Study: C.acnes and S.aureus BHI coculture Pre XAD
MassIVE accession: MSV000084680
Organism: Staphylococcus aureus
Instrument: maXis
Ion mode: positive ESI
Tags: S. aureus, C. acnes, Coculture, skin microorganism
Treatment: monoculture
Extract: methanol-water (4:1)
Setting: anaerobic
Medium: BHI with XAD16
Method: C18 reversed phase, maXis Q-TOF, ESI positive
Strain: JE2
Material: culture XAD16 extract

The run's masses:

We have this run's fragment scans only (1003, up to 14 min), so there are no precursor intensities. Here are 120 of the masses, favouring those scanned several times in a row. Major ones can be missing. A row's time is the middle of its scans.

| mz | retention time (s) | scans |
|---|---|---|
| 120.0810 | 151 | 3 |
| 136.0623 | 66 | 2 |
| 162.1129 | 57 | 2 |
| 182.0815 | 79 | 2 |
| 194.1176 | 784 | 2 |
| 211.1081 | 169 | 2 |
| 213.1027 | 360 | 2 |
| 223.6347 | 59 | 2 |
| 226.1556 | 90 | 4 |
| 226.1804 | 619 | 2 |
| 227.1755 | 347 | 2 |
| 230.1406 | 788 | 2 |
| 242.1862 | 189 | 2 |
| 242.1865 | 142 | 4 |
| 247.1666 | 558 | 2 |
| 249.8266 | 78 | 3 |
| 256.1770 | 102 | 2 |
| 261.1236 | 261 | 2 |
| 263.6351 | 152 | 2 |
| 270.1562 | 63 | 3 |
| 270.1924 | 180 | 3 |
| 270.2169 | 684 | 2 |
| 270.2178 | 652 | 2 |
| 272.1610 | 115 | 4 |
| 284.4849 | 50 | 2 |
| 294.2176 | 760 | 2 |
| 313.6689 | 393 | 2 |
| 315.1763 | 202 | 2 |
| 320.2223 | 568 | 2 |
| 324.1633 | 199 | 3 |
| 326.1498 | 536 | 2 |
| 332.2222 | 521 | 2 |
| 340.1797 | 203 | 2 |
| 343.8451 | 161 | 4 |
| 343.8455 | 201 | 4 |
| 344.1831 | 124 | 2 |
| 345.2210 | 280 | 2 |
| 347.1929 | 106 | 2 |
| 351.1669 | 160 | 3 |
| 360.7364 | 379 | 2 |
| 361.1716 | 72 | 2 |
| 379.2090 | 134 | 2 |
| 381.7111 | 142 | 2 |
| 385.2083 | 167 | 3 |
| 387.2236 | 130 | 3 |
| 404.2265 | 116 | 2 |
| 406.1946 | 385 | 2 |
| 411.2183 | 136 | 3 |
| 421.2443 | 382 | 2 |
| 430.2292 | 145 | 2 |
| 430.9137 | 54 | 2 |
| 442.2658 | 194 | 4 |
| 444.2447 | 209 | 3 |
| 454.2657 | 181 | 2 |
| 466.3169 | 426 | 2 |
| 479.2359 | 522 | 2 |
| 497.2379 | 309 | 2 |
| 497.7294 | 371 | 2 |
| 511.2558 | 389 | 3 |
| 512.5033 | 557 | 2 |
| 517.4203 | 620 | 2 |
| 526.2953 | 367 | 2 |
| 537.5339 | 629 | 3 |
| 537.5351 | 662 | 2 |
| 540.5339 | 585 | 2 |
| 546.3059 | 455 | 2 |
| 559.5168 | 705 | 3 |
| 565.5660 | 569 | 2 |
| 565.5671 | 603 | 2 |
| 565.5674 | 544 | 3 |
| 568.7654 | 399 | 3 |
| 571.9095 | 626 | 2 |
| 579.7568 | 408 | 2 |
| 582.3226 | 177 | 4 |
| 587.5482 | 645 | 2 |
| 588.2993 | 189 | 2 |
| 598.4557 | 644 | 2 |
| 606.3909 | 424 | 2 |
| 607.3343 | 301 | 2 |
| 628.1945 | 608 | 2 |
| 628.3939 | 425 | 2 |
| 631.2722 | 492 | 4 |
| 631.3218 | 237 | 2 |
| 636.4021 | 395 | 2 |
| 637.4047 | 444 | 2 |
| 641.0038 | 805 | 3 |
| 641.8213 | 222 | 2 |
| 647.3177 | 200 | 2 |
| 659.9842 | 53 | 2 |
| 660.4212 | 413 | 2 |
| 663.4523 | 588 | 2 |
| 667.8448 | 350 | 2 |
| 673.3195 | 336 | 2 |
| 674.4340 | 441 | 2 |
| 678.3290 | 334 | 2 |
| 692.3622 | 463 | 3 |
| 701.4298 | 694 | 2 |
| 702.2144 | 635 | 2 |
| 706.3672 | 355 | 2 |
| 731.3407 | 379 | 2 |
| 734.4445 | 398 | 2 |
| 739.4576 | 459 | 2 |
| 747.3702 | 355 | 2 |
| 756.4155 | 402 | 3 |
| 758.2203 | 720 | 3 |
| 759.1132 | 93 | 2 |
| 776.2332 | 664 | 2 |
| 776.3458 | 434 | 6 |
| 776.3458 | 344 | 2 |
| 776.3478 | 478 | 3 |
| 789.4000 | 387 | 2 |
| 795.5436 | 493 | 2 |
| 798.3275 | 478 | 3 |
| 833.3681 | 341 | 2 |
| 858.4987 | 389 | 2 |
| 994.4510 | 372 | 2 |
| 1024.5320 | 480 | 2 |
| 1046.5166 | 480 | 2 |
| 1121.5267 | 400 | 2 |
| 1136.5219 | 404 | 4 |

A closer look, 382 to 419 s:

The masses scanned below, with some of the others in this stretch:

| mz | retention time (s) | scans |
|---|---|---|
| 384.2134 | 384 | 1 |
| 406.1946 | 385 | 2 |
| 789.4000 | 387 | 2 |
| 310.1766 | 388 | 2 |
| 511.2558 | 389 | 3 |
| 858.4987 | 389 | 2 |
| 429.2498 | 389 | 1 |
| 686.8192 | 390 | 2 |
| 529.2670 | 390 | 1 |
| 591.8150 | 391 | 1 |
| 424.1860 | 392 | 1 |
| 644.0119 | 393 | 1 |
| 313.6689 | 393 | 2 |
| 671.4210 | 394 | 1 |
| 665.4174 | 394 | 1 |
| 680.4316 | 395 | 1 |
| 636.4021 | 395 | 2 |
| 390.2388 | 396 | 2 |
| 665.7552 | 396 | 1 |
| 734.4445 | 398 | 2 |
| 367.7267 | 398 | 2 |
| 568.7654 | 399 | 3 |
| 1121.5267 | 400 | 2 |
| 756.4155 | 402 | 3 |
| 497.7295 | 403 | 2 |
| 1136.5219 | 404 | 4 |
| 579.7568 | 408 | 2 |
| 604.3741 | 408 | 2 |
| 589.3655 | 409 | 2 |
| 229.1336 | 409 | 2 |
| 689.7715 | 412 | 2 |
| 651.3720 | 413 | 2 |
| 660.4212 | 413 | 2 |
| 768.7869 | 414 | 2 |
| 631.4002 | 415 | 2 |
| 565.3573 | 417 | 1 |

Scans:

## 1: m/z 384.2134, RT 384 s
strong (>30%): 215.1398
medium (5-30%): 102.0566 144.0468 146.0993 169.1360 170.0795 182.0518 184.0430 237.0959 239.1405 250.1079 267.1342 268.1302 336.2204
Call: Ion formula probably C18H30N3O6+. (p = 0.82).
Assigned peaks:
- 215.1398 = C10H19N2O3+ (loss of C8H11NO3)
- 239.1405 = C12H19N2O3+ (loss of C6H11NO3)
- 250.1079 = C13H16NO4+ (loss of C5H14N2O2)
- 267.1342 = C13H19N2O4+ (loss of C5H11NO2)
- 268.1302 = C12H18N3O4+ (loss of C6H12O2)

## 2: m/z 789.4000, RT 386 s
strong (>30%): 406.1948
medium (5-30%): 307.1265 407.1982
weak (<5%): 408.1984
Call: Ion formula probably C36H58N6NaO12+. (p = 0.51)

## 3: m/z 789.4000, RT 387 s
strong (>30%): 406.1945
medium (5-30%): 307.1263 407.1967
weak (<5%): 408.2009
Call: Ion formula probably C36H58N6NaO12+. (p = 0.51)

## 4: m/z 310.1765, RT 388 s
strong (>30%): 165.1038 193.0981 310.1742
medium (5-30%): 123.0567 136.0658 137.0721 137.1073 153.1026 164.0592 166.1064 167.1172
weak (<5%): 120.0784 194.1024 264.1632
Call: Ion formula C15H24N3O4+; adduct and structure open. A better scan would help confirm this.

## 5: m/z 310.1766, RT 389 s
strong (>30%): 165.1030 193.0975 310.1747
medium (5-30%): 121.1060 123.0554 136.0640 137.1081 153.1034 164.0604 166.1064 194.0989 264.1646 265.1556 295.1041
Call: C15H24N3O4+; most likely C15H23N3O4 as [M+H]+. No structure assigned. (p = 0.81). Likely class: Carboxylic acids and derivatives.
Assigned peaks:
- 123.0554 = C6H7N2O+ (loss of C9H17NO3)
- 137.1081 = C8H13N2+ (loss of C7H11NO4)
- 153.1034 = C8H13N2O+ (loss of C7H11NO3)
- 165.1030 = C9H13N2O+ (loss of C6H11NO3)
- 193.0975 = C10H13N2O2+ (loss of C5H11NO2)
- 265.1556 = C14H21N2O3+ (loss of CH3NO)
- 310.1747 = C15H24N3O4+ precursor

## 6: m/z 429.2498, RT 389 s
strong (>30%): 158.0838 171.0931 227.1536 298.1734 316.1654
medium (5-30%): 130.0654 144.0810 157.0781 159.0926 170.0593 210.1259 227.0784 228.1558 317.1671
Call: C23H33N4O4+; most likely C23H32N4O4 as [M+H]+. No structure assigned. A better scan would help confirm this. (p = 0.76).
Assigned peaks:
- 130.0654 = C9H8N+
- 144.0810 = C10H10N+
- 158.0838 = C10H10N2+•
- 159.0926 = C10H11N2+
- 171.0931 = C11H11N2+
- 210.1259 = C12H18O3+•
- 227.0784 = C8H11N4O4+
- 227.1536 = C15H19N2+
- 316.1654 = C17H22N3O3+ (loss of C6H11NO)

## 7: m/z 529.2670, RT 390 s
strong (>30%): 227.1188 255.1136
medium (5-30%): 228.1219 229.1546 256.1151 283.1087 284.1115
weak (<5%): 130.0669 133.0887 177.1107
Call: Ion formula probably C27H37N4O7+. This ion alone may not settle the call. (p = 0.77).
Assigned peaks:
- 227.1188 = C14H15N2O+
- 229.1546 = C11H21N2O3+
- 255.1136 = C15H15N2O2+
- 283.1087 = C16H15N2O3+

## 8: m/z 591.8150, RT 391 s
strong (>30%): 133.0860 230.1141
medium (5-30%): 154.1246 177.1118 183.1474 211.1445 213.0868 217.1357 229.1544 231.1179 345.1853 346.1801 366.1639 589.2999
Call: No formula scored well. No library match.

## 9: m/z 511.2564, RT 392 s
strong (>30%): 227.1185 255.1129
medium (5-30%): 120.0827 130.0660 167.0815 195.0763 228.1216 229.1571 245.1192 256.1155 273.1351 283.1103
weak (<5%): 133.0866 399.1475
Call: C27H35N4O6+; most likely C27H34N4O6 as [M+H]+. No structure assigned. A better scan would help confirm this. (p = 0.86).
Assigned peaks:
- 130.0660 = C9H8N+
- 167.0815 = C8H11N2O2+
- 195.0763 = C9H11N2O3+
- 227.1185 = C14H15N2O+
- 245.1192 = C15H17O3+
- 255.1129 = C15H15N2O2+

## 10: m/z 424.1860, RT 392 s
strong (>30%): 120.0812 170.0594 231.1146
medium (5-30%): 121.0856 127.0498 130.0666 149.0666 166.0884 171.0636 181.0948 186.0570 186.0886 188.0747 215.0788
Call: Ion formula probably C23H26N3O5+. (p = 0.57).
Assigned peaks:
- 120.0812 = C8H10N+
- 127.0498 = C5H7N2O2+
- 170.0594 = C11H8NO+
- 186.0886 = C7H12N3O3+
- 231.1146 = C13H15N2O2+ (loss of C10H11NO3)

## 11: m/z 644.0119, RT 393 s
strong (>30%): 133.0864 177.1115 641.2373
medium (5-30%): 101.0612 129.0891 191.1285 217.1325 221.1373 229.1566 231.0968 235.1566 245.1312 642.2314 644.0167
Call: No formula scored well. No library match.

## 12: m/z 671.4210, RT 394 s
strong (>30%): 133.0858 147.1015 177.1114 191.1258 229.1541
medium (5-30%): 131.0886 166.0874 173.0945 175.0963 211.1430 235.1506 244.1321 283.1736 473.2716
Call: By mass alone: 166.0874 C9H12NO2+. No formula scored well. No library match.

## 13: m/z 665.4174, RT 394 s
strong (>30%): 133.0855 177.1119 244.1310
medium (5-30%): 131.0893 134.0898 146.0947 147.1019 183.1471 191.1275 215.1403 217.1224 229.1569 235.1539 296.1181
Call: No formula scored well. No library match.

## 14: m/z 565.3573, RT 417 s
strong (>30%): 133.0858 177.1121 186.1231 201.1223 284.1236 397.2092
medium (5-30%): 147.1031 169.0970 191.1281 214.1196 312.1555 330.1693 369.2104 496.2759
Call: No formula scored well. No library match.

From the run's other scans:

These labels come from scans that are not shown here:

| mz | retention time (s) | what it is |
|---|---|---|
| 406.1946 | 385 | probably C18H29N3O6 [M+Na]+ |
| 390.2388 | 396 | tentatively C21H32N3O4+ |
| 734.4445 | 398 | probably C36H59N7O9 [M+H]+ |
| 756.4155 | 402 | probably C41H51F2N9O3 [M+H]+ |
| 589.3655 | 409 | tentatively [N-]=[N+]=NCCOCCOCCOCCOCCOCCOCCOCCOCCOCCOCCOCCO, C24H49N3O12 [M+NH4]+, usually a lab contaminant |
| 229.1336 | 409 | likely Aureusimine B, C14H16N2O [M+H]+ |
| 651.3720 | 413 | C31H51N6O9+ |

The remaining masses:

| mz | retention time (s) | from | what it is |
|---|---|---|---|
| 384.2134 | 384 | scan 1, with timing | probably [M+H]+ of the molecule that gives 406.1946 (C18H29N3O6) |
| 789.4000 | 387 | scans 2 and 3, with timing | probably [2M+Na]+ of the molecule that gives 406.1946 (C18H29N3O6) |
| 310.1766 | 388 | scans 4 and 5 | probably C15H23N3O4 [M+H]+ |
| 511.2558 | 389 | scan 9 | probably C27H34N4O6 [M+H]+ |
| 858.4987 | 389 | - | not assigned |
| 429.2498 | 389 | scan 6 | probably C23H32N4O4 [M+H]+ |
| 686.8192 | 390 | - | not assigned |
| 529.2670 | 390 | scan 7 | tentatively C27H37N4O7+ |
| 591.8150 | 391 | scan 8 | not assigned |
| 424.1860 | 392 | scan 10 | tentatively C23H26N3O5+ |
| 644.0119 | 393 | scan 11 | not assigned |
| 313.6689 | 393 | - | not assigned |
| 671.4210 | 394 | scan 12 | not assigned |
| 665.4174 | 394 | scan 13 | not assigned |
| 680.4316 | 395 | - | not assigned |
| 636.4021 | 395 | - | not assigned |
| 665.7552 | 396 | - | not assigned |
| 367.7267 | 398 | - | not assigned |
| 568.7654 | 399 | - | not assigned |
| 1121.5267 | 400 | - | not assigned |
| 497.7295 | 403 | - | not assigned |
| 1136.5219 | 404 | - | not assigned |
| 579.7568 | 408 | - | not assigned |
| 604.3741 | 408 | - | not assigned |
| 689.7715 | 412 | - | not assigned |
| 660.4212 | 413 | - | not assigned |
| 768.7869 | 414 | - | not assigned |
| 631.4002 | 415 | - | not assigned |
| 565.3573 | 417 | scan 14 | not assigned |

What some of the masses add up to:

- At 385 s, 3 masses probably come from one molecule, C18H29N3O6: 406.1946 [M+Na]+, 384.2134 [M+H]+ and 789.4000 [2M+Na]+.